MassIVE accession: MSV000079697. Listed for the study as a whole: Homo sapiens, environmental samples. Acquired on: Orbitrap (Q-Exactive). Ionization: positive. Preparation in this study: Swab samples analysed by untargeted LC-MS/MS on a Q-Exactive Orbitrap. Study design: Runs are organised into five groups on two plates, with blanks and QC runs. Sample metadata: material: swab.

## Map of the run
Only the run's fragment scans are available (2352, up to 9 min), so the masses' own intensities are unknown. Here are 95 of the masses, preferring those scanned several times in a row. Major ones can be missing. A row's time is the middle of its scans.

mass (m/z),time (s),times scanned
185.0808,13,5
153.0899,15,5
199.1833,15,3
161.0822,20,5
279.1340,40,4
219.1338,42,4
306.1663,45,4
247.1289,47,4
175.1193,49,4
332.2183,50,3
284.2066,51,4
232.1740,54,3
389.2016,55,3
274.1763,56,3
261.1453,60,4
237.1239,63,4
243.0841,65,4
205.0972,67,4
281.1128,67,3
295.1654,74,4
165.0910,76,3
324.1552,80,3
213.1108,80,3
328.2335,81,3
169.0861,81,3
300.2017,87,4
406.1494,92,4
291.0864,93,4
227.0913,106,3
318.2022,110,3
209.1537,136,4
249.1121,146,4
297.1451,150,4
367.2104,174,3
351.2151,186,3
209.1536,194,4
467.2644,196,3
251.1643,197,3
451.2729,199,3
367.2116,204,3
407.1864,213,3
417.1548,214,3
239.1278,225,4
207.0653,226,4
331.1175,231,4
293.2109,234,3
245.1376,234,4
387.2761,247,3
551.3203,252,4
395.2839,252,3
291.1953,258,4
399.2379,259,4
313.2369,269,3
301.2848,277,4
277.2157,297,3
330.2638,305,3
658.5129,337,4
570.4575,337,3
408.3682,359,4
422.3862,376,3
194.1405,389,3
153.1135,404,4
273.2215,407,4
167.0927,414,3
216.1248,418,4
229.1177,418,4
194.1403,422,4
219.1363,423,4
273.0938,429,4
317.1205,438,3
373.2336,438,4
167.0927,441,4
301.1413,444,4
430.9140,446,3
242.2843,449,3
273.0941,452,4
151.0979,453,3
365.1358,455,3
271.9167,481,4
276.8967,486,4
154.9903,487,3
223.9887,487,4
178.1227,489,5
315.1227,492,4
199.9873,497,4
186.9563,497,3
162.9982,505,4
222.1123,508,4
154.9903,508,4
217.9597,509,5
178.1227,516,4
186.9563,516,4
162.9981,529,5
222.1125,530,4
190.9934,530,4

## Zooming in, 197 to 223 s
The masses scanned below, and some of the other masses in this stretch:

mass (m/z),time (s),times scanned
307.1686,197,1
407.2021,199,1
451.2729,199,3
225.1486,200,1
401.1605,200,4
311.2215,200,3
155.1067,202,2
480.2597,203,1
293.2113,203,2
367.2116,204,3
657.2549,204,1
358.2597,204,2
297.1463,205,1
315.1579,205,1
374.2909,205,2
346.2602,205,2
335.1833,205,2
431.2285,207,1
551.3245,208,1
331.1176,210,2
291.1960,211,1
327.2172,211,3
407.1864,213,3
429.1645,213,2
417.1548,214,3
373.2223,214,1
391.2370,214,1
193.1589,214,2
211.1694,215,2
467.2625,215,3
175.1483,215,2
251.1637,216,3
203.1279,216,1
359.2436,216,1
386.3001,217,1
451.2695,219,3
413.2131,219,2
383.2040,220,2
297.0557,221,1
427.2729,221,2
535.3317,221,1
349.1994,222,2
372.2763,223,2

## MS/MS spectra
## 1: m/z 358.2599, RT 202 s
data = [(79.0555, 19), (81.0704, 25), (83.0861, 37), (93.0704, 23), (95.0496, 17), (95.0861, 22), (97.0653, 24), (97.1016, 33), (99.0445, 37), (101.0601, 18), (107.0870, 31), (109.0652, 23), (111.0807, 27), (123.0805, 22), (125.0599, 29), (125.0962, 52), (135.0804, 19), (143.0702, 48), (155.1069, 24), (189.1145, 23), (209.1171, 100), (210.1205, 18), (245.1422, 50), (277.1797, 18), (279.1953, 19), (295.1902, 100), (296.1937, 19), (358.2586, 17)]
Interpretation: Ion formula probably C19H36NO5+. A better scan would help confirm this. Estimated probability 0.79.
Peaks: 81.0704 = C6H9+ | 83.0861 = C6H11+ | 93.0704 = C7H9+ | 95.0496 = C6H7O+ | 95.0861 = C7H11+ | 97.0653 = C6H9O+ | 97.1016 = C7H13+ | 99.0445 = C5H7O2+ | 101.0601 = C5H9O2+ | 109.0652 = C7H9O+ | 111.0807 = C7H11O+ | 123.0805 = C8H11O+ | 125.0599 = C7H9O2+ | 125.0962 = C8H13O+ | 135.0804 = C9H11O+ | 143.0702 = C7H11O3+ | 155.1069 = C9H15O2+ | 189.1145 = C12H15NO+• | 277.1797 = C17H25O3+ | 279.1953 = C17H27O3+ | 295.1902 = C17H27O4+ | 358.2586 = C19H36NO5+ (precursor)

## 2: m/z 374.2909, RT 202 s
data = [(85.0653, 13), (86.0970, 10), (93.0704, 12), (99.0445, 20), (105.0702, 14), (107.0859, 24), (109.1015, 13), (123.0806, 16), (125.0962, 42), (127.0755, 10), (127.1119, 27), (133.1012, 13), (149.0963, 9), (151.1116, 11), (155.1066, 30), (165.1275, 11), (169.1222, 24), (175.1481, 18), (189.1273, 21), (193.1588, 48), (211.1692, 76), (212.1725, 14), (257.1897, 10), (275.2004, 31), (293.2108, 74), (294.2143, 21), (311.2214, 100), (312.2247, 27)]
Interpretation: Ion formula probably C20H40NO5+. A better scan would help confirm this. Estimated probability 0.82.
Peaks: 85.0653 = C5H9O+ | 93.0704 = C7H9+ | 99.0445 = C5H7O2+ | 105.0702 = C8H9+ | 107.0859 = C8H11+ | 109.1015 = C8H13+ | 123.0806 = C8H11O+ | 125.0962 = C8H13O+ | 127.0755 = C7H11O2+ | 127.1119 = C8H15O+ | 133.1012 = C10H13+ | 149.0963 = C10H13O+ | 151.1116 = C10H15O+ | 155.1066 = C9H15O2+ | 165.1275 = C11H17O+ | 169.1222 = C10H17O2+ | 175.1481 = C13H19+ | 189.1273 = C13H17O+ | 193.1588 = C13H21O+ | 211.1692 = C13H23O2+ | 257.1897 = C18H25O+ | 275.2004 = C18H27O2+ | 293.2108 = C18H29O3+ | 311.2214 = C18H31O4+

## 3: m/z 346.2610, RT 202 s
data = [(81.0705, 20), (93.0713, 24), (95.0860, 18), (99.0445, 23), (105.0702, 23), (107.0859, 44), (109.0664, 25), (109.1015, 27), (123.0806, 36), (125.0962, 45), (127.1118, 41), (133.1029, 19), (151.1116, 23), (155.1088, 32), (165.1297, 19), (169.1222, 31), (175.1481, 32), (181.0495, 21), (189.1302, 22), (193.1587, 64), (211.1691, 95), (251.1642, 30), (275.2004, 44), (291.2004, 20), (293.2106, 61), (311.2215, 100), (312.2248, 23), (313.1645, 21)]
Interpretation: Likely formula C18H32O5 ([M+NH4]+, ion C18H36NO5+). Estimated probability 0.89.
Peaks: 81.0705 = C6H9+ | 95.0860 = C7H11+ | 99.0445 = C5H7O2+ | 105.0702 = C8H9+ | 107.0859 = C8H11+ | 109.1015 = C8H13+ | 123.0806 = C8H11O+ | 125.0962 = C8H13O+ | 127.1118 = C8H15O+ | 151.1116 = C10H15O+ | 169.1222 = C10H17O2+ | 175.1481 = C13H19+ | 211.1691 = C13H23O2+ | 251.1642 = C15H23O3+ | 275.2004 = C18H27O2+ | 293.2106 = C18H29O3+ (2 H2O + NH3 lost) | 311.2215 = C18H31O4+ (H2O + NH3 lost)

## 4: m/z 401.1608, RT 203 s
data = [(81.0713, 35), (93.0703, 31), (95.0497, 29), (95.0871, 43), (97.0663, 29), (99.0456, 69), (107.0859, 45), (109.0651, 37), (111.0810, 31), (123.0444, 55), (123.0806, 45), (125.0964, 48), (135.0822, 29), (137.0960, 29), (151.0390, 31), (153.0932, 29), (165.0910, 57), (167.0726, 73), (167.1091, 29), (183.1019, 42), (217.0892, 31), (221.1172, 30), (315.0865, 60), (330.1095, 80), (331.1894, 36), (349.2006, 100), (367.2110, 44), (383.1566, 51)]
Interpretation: Ion formula probably C22H25O7+. Estimated probability 0.57.
Peaks: 93.0703 = C7H9+ | 95.0497 = C6H7O+ | 107.0859 = C8H11+ | 109.0651 = C7H9O+ | 111.0810 = C7H11O+ | 123.0444 = C7H7O2+ | 123.0806 = C8H11O+ | 125.0964 = C8H13O+ | 137.0960 = C9H13O+ | 151.0390 = C8H7O3+ | 165.0910 = C10H13O2+ | 183.1019 = C10H15O3+ | 221.1172 = C13H17O3+ | 315.0865 = C17H15O6+ (C5H10O lost) | 330.1095 = C18H18O6+•

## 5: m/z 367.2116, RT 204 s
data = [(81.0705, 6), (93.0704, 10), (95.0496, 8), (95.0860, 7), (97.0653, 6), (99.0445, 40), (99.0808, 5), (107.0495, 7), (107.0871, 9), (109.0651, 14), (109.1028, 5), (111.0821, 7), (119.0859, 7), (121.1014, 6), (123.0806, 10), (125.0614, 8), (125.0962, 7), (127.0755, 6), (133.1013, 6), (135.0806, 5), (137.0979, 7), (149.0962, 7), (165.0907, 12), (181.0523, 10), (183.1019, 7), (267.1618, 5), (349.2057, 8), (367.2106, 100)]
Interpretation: Ion formula probably C20H31O6+. Estimated probability 0.67.
Peaks: 81.0705 = C6H9+ | 93.0704 = C7H9+ | 95.0496 = C6H7O+ | 95.0860 = C7H11+ | 97.0653 = C6H9O+ | 99.0445 = C5H7O2+ | 99.0808 = C6H11O+ | 107.0495 = C7H7O+ | 109.0651 = C7H9O+ | 119.0859 = C9H11+ | 121.1014 = C9H13+ | 123.0806 = C8H11O+ | 125.0962 = C8H13O+ | 127.0755 = C7H11O2+ | 133.1013 = C10H13+ | 135.0806 = C9H11O+ | 149.0962 = C10H13O+ | 165.0907 = C10H13O2+ | 183.1019 = C10H15O3+ | 367.2106 = C20H31O6+ (precursor)

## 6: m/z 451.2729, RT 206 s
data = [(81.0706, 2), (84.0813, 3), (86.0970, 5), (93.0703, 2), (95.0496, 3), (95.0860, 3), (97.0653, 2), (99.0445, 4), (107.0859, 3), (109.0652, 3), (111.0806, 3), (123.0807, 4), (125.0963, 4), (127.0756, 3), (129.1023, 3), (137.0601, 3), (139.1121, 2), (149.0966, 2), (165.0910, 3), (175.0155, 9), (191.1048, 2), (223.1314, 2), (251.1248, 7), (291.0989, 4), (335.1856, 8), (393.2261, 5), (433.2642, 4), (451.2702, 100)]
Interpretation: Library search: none. No formula scored well. Precursor loses H2O to 433.2642. By mass alone: 149.0966 C10H13O+, 139.1121 C9H15O+, 129.1023 C6H13N2O+, 127.0756 C7H11O2+, 125.0963 C8H13O+, 123.0807 C8H11O+, 111.0806 C7H11O+, 109.0652 C7H9O+, 107.0859 C8H11+, 99.0445 C5H7O2+, 97.0653 C6H9O+, 95.0860 C7H11+, 95.0496 C6H7O+, 93.0703 C7H9+, 86.0970 C5H12N+, 84.0813 C5H10N+, 81.0706 C6H9+.

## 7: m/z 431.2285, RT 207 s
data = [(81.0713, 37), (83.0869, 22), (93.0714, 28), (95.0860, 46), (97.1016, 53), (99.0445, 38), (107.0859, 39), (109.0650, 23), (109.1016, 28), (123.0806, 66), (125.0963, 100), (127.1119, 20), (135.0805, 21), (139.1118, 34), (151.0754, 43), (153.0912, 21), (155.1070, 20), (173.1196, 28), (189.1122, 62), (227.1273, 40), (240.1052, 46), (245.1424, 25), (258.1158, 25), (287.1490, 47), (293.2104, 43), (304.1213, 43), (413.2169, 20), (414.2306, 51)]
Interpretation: Ion formula probably C21H35O9+.
Peaks: 95.0860 = C7H11+ | 97.1016 = C7H13+ | 99.0445 = C5H7O2+ | 107.0859 = C8H11+ | 109.0650 = C7H9O+ | 109.1016 = C8H13+ | 123.0806 = C8H11O+ | 125.0963 = C8H13O+ | 127.1119 = C8H15O+ | 135.0805 = C9H11O+ | 139.1118 = C9H15O+ | 151.0754 = C9H11O2+ | 153.0912 = C9H13O2+ | 155.1070 = C9H15O2+ | 189.1122 = C9H17O4+ | 227.1273 = C12H19O4+ | 287.1490 = C14H23O6+ | 293.2104 = C18H29O3+ | 413.2169 = C21H33O8+ (H2O lost)

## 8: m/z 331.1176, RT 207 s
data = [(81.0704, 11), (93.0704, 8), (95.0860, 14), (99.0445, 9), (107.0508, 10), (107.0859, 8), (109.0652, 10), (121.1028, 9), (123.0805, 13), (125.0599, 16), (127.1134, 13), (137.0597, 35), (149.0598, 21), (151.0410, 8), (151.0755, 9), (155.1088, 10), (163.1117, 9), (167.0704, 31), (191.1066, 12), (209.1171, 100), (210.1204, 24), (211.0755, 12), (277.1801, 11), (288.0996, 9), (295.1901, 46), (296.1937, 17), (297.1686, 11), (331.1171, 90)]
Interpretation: Ion formula C18H19O6+; adduct and structure open. A better scan would help confirm this.

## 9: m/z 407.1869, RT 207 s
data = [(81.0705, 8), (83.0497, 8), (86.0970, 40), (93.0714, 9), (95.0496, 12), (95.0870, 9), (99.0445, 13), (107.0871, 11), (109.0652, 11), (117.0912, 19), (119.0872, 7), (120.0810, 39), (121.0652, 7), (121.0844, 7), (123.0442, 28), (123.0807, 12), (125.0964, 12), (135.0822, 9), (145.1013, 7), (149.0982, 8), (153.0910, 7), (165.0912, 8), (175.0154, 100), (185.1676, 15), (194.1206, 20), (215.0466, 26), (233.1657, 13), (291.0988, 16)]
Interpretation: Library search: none. No formula scored well. By mass alone: 145.1013 C11H13+, 125.0964 C8H13O+, 123.0807 C8H11O+, 123.0442 C7H7O2+, 121.0652 C8H9O+, 120.0810 C8H10N+, 117.0912 C6H13O2+, 109.0652 C7H9O+, 99.0445 C5H7O2+, 95.0496 C6H7O+, 86.0970 C5H12N+, 83.0497 C5H7O+, 81.0705 C6H9+.

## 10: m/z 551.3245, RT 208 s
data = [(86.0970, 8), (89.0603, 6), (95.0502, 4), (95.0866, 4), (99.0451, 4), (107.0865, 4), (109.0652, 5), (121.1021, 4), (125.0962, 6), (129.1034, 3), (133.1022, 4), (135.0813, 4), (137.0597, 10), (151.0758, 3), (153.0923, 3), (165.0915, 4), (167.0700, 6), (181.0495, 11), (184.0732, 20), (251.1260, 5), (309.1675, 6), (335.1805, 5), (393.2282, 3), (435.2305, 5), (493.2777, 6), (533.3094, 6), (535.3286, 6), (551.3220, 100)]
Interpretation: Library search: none. No formula scored well. By mass alone: 135.0813 C9H11O+, 125.0962 C8H13O+, 121.1021 C9H13+, 109.0652 C7H9O+, 89.0603 C4H9O2+, 86.0970 C5H12N+.

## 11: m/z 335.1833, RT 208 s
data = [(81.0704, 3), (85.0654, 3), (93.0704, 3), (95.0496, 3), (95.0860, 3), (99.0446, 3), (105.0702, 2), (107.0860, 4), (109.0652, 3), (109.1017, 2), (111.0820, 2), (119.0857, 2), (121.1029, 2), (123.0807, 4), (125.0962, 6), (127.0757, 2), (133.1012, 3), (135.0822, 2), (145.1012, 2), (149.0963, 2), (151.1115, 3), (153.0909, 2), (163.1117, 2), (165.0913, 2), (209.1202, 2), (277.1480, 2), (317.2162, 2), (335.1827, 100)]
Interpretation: Likely formula C17H28O5 ([M+Na]+, ion C17H28NaO5+). A better scan would help confirm this. Estimated probability 0.75.
Peaks: 81.0704 = C6H9+ | 85.0654 = C5H9O+ | 93.0704 = C7H9+ | 95.0496 = C6H7O+ | 95.0860 = C7H11+ | 99.0446 = C5H7O2+ | 105.0702 = C8H9+ | 107.0860 = C8H11+ | 109.0652 = C7H9O+ | 109.1017 = C8H13+ | 119.0857 = C9H11+ | 123.0807 = C8H11O+ | 125.0962 = C8H13O+ | 127.0757 = C7H11O2+ | 133.1012 = C10H13+ | 145.1012 = C11H13+ | 149.0963 = C10H13O+ | 151.1115 = C10H15O+ | 153.0909 = C9H13O2+ | 163.1117 = C11H15O+ | 165.0913 = C10H13O2+ | 335.1827 = C17H28NaO5+ (precursor)

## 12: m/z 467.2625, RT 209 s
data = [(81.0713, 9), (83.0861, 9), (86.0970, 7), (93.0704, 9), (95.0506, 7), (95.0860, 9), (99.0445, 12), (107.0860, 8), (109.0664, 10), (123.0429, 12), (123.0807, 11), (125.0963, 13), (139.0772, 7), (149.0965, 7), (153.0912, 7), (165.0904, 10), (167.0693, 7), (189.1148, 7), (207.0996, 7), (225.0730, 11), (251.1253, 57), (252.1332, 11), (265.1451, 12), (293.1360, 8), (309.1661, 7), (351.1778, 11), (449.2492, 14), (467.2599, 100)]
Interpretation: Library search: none. No formula scored well. By mass alone: 149.0965 C10H13O+, 125.0963 C8H13O+, 123.0807 C8H11O+, 107.0860 C8H11+, 99.0445 C5H7O2+, 95.0860 C7H11+, 93.0704 C7H9+, 86.0970 C5H12N+, 83.0861 C6H11+.

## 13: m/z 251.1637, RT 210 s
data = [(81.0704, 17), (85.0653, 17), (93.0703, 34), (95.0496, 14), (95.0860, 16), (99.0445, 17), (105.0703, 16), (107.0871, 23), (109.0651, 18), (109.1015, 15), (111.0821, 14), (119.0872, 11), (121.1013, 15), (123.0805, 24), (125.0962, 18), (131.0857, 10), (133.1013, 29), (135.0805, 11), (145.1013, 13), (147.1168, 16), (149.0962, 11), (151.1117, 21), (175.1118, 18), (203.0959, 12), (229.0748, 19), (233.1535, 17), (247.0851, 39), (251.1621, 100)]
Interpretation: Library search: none. No formula scored well. Precursor loses H2O to 233.1535. By mass alone: 149.0962 C10H13O+, 147.1168 C11H15+, 145.1013 C11H13+, 133.1013 C10H13+, 131.0857 C10H11+, 125.0962 C8H13O+, 123.0805 C8H11O+, 121.1013 C9H13+, 109.1015 C8H13+, 109.0651 C7H9O+, 105.0703 C8H9+, 99.0445 C5H7O2+, 95.0860 C7H11+, 95.0496 C6H7O+, 93.0703 C7H9+, 85.0653 C5H9O+, 81.0704 C6H9+.

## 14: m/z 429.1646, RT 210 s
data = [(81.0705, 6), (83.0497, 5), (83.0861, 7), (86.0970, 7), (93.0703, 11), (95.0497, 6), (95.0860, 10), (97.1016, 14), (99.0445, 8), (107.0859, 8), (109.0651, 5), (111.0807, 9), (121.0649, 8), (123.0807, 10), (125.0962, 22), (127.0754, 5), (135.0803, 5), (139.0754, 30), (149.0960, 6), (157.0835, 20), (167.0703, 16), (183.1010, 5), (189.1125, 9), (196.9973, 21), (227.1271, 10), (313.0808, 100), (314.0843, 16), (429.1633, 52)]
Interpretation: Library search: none. No formula scored well. By mass alone: 125.0962 C8H13O+, 123.0807 C8H11O+, 121.0649 C8H9O+, 111.0807 C7H11O+, 109.0651 C7H9O+, 107.0859 C8H11+, 99.0445 C5H7O2+, 97.1016 C7H13+, 95.0860 C7H11+, 95.0497 C6H7O+, 93.0703 C7H9+, 86.0970 C5H12N+, 83.0861 C6H11+, 83.0497 C5H7O+, 81.0705 C6H9+.

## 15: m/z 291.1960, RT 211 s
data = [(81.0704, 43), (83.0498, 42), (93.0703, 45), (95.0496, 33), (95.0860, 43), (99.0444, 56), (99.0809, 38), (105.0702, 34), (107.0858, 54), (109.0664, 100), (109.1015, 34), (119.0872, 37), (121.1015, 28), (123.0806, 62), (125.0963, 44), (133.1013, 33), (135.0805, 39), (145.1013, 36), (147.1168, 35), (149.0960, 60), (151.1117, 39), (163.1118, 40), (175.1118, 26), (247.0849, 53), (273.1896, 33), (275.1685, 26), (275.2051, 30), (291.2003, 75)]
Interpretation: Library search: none. No formula scored well. By mass alone: 147.1168 C11H15+, 145.1013 C11H13+, 135.0805 C9H11O+, 133.1013 C10H13+, 125.0963 C8H13O+, 123.0806 C8H11O+, 121.1015 C9H13+, 109.1015 C8H13+, 107.0858 C8H11+, 105.0702 C8H9+, 99.0809 C6H11O+, 99.0444 C5H7O2+, 95.0860 C7H11+, 95.0496 C6H7O+, 93.0703 C7H9+, 83.0498 C5H7O+, 81.0704 C6H9+.

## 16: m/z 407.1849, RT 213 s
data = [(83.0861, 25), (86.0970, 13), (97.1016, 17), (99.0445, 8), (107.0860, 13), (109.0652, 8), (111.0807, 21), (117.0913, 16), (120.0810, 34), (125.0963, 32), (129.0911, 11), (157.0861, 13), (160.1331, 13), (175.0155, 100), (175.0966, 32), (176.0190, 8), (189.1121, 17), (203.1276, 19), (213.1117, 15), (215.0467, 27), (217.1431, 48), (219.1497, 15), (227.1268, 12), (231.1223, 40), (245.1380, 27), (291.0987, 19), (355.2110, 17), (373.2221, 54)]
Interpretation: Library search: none. No formula scored well. By mass alone: 157.0861 C8H13O3+, 129.0911 C7H13O2+, 125.0963 C8H13O+, 120.0810 C8H10N+, 117.0913 C6H13O2+, 111.0807 C7H11O+, 109.0652 C7H9O+, 107.0860 C8H11+, 99.0445 C5H7O2+, 97.1016 C7H13+, 86.0970 C5H12N+, 83.0861 C6H11+.

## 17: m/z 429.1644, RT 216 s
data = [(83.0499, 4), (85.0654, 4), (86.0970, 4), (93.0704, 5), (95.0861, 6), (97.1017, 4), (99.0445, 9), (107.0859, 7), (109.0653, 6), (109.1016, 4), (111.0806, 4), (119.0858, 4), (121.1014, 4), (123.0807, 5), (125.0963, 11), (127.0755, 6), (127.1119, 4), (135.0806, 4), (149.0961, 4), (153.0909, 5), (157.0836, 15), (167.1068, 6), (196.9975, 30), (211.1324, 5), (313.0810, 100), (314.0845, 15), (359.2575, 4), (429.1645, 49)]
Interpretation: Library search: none. No formula scored well. By mass alone: 127.0755 C7H11O2+, 125.0963 C8H13O+, 109.0653 C7H9O+, 107.0859 C8H11+, 99.0445 C5H7O2+, 95.0861 C7H11+, 93.0704 C7H9+.

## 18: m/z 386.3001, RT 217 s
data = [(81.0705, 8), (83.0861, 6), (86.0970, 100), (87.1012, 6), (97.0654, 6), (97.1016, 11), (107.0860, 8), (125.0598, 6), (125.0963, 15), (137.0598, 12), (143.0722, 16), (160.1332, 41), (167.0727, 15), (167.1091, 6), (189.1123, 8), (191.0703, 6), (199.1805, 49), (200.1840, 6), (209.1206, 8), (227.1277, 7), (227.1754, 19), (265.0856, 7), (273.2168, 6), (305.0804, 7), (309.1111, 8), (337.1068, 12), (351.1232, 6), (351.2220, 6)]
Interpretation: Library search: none. Formula candidates: C20H40N3O4+ 0.08. By mass alone: 125.0963 C8H13O+, 125.0598 C7H9O2+, 107.0860 C8H11+, 97.1016 C7H13+, 97.0654 C6H9O+, 86.0970 C5H12N+, 83.0861 C6H11+, 81.0705 C6H9+.

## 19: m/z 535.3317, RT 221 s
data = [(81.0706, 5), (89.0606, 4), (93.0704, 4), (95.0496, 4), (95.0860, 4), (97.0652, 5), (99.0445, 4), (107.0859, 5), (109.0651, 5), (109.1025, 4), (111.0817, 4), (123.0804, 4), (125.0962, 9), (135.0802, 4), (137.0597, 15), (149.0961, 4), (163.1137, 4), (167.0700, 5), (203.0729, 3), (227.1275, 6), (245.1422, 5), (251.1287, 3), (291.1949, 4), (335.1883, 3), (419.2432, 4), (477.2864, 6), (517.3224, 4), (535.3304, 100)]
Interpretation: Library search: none. No formula scored well. Precursor loses H2O to 517.3224. By mass alone: 125.0962 C8H13O+, 109.0651 C7H9O+, 107.0859 C8H11+, 99.0445 C5H7O2+, 97.0652 C6H9O+, 95.0860 C7H11+, 95.0496 C6H7O+, 93.0704 C7H9+, 89.0606 C4H9O2+, 81.0706 C6H9+.

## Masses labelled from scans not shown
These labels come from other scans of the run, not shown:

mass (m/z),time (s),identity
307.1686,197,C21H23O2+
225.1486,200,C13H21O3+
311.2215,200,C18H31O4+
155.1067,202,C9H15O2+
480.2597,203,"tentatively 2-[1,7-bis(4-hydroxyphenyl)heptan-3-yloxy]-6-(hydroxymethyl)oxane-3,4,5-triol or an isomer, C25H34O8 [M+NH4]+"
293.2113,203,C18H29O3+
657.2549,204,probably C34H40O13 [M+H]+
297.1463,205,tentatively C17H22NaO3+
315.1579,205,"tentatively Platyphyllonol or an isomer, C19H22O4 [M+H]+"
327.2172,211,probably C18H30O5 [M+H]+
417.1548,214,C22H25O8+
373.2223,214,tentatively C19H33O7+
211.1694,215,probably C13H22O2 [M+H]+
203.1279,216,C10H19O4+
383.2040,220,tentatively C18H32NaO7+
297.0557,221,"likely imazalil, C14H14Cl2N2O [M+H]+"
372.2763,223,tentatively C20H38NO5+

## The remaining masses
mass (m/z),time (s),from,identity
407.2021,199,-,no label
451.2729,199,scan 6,no label
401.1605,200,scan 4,tentatively C22H25O7+
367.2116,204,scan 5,tentatively C20H31O6+
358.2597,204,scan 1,tentatively C19H36NO5+
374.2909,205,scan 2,tentatively C20H40NO5+
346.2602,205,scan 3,probably C18H32O5 [M+NH4]+
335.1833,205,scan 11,probably C17H28O5 [M+Na]+
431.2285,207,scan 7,tentatively C21H35O9+
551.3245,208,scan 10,no label
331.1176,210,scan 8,probably C18H19O6+
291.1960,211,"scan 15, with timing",probably [M+H-2H2O]+ of the molecule that gives 327.2172 (C18H30O5)
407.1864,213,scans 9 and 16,no label
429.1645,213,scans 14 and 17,no label
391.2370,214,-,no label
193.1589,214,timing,probably [M+H-H2O]+ of the molecule that gives 211.1694 (C13H22O2)
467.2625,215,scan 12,no label
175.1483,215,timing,probably [M+H-2H2O]+ of the molecule that gives 211.1694 (C13H22O2)
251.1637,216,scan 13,no label
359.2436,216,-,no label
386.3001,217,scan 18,no label
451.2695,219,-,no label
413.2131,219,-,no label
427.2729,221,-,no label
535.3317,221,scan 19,no label
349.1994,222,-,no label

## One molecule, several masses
- At 211 s, 2 masses probably come from one molecule, C18H30O5: 327.2172 [M+H]+ and 291.1960 [M+H-2H2O]+.
- At 215 s, 3 masses probably come from one molecule, C13H22O2: 211.1694 [M+H]+, 193.1589 [M+H-H2O]+ and 175.1483 [M+H-2H2O]+.